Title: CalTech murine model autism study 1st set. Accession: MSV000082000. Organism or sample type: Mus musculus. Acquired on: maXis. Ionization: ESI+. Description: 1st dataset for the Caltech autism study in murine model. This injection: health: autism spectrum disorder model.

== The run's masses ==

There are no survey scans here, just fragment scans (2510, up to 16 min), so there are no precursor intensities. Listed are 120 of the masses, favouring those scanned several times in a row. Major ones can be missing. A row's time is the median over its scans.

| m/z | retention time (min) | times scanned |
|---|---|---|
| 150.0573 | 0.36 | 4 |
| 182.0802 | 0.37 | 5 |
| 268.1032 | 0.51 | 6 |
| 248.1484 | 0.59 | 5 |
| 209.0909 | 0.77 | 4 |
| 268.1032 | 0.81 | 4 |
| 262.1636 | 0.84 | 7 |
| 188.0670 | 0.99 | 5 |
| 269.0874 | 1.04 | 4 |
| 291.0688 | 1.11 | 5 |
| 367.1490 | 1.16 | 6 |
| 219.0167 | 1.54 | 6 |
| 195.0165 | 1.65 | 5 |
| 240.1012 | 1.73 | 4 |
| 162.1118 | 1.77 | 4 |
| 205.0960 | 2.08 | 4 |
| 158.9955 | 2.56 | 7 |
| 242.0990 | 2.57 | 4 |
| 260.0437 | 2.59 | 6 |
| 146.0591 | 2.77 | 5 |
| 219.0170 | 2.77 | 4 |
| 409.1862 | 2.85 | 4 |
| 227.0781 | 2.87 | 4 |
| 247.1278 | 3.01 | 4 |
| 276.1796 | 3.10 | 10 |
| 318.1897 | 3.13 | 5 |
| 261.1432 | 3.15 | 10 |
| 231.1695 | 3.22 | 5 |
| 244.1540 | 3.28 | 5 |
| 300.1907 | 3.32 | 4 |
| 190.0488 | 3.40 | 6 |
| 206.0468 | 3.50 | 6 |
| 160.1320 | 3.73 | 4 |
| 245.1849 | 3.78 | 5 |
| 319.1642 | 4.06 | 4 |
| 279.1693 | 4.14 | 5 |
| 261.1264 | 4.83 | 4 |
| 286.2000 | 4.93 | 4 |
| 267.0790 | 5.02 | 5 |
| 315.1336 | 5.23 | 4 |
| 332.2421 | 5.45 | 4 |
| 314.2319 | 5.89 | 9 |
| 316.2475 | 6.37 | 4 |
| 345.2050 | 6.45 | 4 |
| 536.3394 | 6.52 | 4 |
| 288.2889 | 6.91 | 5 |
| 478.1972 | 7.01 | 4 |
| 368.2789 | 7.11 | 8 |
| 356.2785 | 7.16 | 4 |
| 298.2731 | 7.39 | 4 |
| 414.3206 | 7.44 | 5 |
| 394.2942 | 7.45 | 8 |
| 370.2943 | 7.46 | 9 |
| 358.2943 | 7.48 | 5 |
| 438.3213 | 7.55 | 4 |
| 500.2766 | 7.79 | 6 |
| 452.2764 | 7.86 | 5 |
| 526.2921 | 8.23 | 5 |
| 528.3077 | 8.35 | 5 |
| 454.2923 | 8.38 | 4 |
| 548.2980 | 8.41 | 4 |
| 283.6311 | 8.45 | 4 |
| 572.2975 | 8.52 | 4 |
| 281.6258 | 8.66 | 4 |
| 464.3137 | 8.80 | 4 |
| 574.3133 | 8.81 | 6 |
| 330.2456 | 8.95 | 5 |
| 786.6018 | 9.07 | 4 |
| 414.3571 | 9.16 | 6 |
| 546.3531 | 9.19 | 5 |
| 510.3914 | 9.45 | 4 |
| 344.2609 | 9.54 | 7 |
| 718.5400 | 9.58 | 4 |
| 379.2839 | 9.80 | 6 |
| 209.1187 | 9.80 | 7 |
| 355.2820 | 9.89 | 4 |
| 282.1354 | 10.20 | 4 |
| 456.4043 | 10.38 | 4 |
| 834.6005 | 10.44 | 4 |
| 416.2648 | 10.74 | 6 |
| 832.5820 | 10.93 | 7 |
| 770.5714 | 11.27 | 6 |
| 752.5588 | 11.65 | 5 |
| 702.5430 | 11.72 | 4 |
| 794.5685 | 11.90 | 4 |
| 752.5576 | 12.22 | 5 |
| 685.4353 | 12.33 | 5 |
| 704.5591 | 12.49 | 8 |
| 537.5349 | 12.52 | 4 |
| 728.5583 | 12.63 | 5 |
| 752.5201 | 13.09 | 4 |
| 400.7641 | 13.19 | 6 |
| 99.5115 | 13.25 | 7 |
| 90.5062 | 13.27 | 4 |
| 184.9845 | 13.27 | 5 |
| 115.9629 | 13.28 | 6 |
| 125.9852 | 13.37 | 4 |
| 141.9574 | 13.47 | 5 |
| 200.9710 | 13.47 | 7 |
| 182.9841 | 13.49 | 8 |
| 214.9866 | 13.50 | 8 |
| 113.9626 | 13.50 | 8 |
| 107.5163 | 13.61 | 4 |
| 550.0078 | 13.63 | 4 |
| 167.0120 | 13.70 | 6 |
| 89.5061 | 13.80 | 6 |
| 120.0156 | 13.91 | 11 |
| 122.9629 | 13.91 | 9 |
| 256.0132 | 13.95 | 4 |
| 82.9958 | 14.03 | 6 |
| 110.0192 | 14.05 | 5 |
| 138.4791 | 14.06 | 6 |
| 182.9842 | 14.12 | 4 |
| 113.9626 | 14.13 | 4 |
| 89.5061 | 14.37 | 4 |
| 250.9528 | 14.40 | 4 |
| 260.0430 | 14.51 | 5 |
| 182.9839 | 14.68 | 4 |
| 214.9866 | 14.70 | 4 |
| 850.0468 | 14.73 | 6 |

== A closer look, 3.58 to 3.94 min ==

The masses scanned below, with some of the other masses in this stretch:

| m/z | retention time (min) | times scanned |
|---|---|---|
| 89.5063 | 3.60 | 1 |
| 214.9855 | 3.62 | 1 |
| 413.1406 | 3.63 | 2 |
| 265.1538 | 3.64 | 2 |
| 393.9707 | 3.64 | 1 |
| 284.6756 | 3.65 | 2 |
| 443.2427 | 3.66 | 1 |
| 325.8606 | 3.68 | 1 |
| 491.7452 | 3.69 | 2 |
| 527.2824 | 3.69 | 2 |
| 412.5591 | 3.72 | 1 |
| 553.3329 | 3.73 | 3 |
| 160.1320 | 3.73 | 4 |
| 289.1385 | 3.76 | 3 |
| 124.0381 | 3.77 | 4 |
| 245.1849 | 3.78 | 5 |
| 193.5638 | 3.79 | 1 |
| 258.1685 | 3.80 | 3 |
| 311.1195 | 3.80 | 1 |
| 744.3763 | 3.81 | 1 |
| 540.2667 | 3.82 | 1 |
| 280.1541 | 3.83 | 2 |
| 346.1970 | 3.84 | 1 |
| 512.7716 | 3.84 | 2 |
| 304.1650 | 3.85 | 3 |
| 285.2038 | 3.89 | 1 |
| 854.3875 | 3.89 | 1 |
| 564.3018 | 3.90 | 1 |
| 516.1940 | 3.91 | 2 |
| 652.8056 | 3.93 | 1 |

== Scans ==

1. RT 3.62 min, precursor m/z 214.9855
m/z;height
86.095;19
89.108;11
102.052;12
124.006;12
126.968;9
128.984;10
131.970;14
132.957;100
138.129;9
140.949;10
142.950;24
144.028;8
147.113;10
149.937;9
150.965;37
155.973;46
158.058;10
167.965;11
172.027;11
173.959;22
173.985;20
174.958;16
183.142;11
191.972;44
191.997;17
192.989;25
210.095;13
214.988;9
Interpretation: Likely inorganic or metal-containing ion. A better scan would help confirm this. (p = 0.64)

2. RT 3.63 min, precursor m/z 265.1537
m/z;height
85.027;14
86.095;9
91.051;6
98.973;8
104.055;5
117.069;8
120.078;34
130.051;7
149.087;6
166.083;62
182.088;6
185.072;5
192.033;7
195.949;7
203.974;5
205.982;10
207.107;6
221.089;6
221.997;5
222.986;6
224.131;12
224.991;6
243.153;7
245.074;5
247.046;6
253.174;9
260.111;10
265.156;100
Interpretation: Low-mass fragments fit 117.069 C9H9+, 86.095 C5H12N+.

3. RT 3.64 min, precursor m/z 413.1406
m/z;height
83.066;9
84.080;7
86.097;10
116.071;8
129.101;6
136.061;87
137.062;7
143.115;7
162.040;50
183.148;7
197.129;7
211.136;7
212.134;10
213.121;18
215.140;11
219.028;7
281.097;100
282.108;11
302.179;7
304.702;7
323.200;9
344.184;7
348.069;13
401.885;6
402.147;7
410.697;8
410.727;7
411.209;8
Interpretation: [M+H]+ of C15H20N6O8, probably N6-Threonylcarbamoyladenosine, CC(O)C(NC(=O)Nc1ncnc2c1ncn2C1OC(CO)C(O)C1O)C(=O)O. (p = 0.76).
Peaks:
213.121: C10H17N2O3+
129.101: C6H13N2O+
116.071: C5H10NO2+
86.097: C5H12N+
84.080: C5H10N+
Candidates for C15H20N6O8 [M+H]+, with the chance of each:
0.76 N6-Threonylcarbamoyladenosine, CC(O)C(NC(=O)Nc1ncnc2c1ncn2C1OC(CO)C(O)C1O)C(=O)O
0.03 CC(O)C(NC(=O)Nc1ncnc2nc[nH]c12)C(=O)OC1OC(CO)C(O)C1O
0.21 something else

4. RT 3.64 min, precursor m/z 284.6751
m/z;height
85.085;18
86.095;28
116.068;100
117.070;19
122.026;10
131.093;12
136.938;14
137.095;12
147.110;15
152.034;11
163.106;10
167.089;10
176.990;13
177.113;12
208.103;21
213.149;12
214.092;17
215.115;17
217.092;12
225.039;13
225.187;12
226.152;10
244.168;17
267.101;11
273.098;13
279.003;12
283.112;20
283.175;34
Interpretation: No annotation.

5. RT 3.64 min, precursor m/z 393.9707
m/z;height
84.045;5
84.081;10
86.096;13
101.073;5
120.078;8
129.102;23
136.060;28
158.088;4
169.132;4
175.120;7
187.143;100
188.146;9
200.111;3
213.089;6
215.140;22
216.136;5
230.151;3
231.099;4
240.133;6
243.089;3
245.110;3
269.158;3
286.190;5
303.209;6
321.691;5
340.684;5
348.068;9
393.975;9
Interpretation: Low-mass fragments fit 86.096 C5H12N+, 84.081 C5H10N+.

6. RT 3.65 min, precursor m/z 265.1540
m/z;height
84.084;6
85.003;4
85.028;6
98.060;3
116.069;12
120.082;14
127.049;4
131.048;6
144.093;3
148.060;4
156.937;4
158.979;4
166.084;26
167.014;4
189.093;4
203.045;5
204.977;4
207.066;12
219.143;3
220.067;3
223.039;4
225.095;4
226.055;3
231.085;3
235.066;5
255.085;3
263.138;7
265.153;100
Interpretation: Ion C14H21N2O3+, likely [M+H]+ of C14H20N2O3; structure open.

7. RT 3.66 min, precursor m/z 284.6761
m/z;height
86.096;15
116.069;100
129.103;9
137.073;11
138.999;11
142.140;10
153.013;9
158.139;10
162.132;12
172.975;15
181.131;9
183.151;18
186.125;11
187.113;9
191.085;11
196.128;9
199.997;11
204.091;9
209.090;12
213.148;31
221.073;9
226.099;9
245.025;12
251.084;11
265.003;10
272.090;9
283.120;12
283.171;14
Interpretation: No confident match or formula.

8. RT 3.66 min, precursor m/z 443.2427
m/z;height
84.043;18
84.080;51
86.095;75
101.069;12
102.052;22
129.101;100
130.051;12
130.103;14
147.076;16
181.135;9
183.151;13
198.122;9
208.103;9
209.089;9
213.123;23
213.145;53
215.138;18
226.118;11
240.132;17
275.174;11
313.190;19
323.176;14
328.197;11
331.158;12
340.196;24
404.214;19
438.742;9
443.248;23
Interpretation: Low-mass fragments fit 101.069 C4H9N2O+, 86.095 C5H12N+, 84.080 C5H10N+.

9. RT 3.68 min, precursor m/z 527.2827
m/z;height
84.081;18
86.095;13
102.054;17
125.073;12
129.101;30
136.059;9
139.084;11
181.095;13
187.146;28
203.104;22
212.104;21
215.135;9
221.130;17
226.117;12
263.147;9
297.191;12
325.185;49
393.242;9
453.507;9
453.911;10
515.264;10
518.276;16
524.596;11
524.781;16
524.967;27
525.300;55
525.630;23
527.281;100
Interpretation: Low-mass fragments fit 102.054 C4H8NO2+, 86.095 C5H12N+, 84.081 C5H10N+.

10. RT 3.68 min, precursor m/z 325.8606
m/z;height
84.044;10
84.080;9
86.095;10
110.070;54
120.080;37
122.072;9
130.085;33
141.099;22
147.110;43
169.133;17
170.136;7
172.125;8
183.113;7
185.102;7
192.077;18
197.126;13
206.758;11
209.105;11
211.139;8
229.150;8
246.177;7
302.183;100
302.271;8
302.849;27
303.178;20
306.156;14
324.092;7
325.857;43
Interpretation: Low-mass fragments fit 120.080 C8H10N+, 86.095 C5H12N+, 84.080 C5H10N+, 84.044 C4H6NO+.

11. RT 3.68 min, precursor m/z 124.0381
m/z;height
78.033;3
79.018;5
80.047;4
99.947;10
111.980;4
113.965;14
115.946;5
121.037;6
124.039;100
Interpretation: Mass differences fit CO2 to 80.047, CH2O2 to 78.033. Low-mass fragments fit 79.018 C5H3O+, 78.033 C5H4N+.

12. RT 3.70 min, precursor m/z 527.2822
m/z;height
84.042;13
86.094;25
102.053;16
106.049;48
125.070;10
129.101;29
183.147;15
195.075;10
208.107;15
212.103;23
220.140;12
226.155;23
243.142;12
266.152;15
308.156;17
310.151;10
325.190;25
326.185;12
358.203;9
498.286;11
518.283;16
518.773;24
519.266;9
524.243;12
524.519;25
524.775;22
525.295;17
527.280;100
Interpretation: Low-mass fragments fit 106.049 C3H8NO3+, 102.053 C4H8NO2+.

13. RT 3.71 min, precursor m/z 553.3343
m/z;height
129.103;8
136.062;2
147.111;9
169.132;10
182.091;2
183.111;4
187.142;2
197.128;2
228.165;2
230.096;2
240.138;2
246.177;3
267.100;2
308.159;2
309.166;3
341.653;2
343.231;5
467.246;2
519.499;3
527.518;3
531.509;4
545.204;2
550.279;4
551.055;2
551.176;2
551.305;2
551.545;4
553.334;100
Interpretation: Low-mass fragments fit 147.111 C6H15N2O2+, 129.103 C6H13N2O+.

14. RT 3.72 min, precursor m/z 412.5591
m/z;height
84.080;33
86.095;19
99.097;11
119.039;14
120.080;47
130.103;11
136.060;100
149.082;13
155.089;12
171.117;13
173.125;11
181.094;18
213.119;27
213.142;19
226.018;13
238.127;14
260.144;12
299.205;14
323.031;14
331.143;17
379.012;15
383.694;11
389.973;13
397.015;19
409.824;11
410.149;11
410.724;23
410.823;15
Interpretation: Low-mass fragments fit 120.080 C8H10N+, 86.095 C5H12N+, 84.080 C5H10N+.

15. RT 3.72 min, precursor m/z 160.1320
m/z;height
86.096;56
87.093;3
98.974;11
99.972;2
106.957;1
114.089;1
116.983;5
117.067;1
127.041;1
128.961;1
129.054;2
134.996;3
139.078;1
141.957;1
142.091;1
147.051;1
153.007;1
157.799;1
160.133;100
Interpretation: Ion formula probably C8H18NO2+. A better scan would help confirm this. (p = 0.61).
Peaks:
160.133: precursor
86.096: C5H12N+ (loss of C3H6O2)

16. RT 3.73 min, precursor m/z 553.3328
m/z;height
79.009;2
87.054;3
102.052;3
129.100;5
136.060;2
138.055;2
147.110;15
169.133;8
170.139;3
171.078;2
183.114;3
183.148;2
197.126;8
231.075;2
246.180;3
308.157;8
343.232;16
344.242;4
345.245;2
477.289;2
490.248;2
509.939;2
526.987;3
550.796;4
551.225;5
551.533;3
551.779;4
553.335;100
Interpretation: Low-mass fragments fit 169.133 C9H17N2O+, 138.055 C7H8NO2+, 87.054 C3H7N2O+.

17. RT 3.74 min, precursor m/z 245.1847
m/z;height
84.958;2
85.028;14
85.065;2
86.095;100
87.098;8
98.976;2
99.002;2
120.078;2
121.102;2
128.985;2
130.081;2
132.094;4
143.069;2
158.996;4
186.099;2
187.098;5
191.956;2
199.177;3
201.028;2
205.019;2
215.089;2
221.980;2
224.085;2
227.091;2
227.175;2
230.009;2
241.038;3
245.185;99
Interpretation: Tentatively Leucylleucine, CC(C)CC(N)C(=O)NC(CC(C)C)C(=O)O or a related isomer (C12H24N2O3, [M+H]+). A better scan would help confirm this. (p = 0.51).
Peaks:
245.185: precursor
86.095: C5H12N+ (loss of C7H13NO3)
85.028: C4H5O2+ (loss of C8H20N2O)
Candidates for C12H24N2O3 [M+H]+, with the chance of each:
0.08 Leucylleucine, CC(C)CC(N)C(=O)NC(CC(C)C)C(=O)O
0.03 H-Leu-Ile-OH, CCC(C)C(NC(=O)C(N)CC(C)C)C(=O)O
0.89 something else

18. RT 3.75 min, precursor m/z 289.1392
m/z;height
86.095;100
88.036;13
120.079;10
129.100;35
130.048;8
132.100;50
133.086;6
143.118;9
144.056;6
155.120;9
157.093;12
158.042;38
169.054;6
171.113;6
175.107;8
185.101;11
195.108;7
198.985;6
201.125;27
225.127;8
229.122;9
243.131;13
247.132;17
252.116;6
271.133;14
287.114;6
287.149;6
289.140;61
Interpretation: Ion C12H21N2O6+, likely [M+H]+ of C12H20N2O6; structure open. (p = 0.79). Class: Carboxylic acids and derivatives.
Peaks:
289.140: precursor
243.131: C11H19N2O4+ (loss of CH2O2)
175.107: C7H15N2O3+ (loss of C5H6O3)
171.113: C8H15N2O2+ (loss of C4H6O4)
143.118: C7H15N2O+ (loss of C5H6O5)
133.086: C6H13O3+ (loss of C6H8N2O3)
132.100: C6H14NO2+ (loss of C6H7NO4)
120.079: C8H10N+ (loss of C4H11NO6)
86.095: C5H12N+

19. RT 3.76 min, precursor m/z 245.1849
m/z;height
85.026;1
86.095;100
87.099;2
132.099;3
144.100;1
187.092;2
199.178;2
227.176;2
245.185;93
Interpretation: Tentatively Leucylleucine, CC(C)CC(N)C(=O)NC(CC(C)C)C(=O)O or a related isomer (C12H24N2O3, [M+H]+). (p = 0.56).
Peaks:
245.185: precursor
86.095: C5H12N+ (loss of C7H13NO3)

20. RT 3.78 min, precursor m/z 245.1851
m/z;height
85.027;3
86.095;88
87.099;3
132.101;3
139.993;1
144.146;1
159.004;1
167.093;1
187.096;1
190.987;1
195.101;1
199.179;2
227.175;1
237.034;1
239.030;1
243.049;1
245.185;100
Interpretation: Tentatively Leucylleucine, CC(C)CC(N)C(=O)NC(CC(C)C)C(=O)O or a related isomer (C12H24N2O3, [M+H]+). (p = 0.56). Class: Carboxylic acids and derivatives.
Peaks:
245.185: precursor
86.095: C5H12N+ (loss of C7H13NO3)

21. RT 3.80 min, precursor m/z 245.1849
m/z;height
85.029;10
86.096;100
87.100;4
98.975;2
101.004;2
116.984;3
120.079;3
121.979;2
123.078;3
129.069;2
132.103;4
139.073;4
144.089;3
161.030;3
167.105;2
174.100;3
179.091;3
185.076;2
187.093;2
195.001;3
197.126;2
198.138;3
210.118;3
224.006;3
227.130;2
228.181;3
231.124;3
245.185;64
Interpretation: Ion formula probably C12H25N2O3+. A better scan would help confirm this. (p = 0.90).
Peaks:
245.185: precursor
86.096: C5H12N+ (loss of C7H13NO3)
85.029: C4H5O2+ (loss of C8H20N2O)

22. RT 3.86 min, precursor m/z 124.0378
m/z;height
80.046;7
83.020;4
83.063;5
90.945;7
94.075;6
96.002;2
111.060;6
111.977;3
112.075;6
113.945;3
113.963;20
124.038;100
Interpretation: Likely inorganic or metal-containing ion. A better scan would help confirm this. (p = 0.61)

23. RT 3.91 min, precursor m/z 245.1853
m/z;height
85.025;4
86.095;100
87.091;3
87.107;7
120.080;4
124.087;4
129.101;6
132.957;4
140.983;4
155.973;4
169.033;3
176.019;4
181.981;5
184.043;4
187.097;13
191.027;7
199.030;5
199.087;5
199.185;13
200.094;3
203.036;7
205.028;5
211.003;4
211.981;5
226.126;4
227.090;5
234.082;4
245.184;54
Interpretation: Ion C12H25N2O3+, likely [M+H]+ of C12H24N2O3; structure open. (p = 0.86). Class: Carboxylic acids and derivatives.
Peaks:
245.184: precursor
129.101: C6H13N2O+ (loss of C6H12O2)
120.080: C8H10N+
86.095: C5H12N+ (loss of C7H13NO3)

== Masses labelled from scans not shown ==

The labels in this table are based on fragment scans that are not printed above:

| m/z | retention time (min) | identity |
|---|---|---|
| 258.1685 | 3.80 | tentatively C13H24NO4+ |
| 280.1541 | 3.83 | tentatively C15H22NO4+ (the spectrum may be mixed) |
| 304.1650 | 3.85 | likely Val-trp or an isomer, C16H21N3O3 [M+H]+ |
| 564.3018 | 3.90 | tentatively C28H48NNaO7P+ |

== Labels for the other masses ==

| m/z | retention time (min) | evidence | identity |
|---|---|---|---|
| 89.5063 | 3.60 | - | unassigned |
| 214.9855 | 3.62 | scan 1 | probably an inorganic or metal-containing ion |
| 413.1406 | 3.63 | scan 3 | likely N6-Threonylcarbamoyladenosine, C15H20N6O8 [M+H]+ |
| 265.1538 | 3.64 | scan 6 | probably C14H20N2O3 [M+H]+ |
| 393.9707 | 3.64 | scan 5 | unassigned |
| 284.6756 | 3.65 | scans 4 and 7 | unassigned |
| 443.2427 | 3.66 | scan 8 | unassigned |
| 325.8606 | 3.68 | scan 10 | unassigned |
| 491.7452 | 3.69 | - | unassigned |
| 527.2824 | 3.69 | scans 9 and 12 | unassigned |
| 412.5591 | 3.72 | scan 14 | unassigned |
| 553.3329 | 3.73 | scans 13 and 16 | unassigned |
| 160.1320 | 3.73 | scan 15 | tentatively C8H18NO2+ |
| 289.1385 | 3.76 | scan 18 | probably C12H20N2O6 [M+H]+ |
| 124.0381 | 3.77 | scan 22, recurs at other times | probably an inorganic or metal-containing ion (perhaps background, or a peak's tail) |
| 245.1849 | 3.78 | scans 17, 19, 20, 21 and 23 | tentatively Leucylleucine or an isomer, C12H24N2O3 [M+H]+ |
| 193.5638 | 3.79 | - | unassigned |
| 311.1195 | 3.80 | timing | probably [M+Na]+ of the molecule that gives 289.1385 (C12H20N2O6) |
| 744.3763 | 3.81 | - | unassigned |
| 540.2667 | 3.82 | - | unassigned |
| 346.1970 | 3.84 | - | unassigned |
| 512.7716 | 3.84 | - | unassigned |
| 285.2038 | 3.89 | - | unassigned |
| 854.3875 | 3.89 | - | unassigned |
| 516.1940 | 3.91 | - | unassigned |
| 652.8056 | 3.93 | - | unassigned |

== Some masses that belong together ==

- At 3.76 min, 2 masses probably come from one molecule, C12H20N2O6: 289.1385 [M+H]+ and 311.1195 [M+Na]+.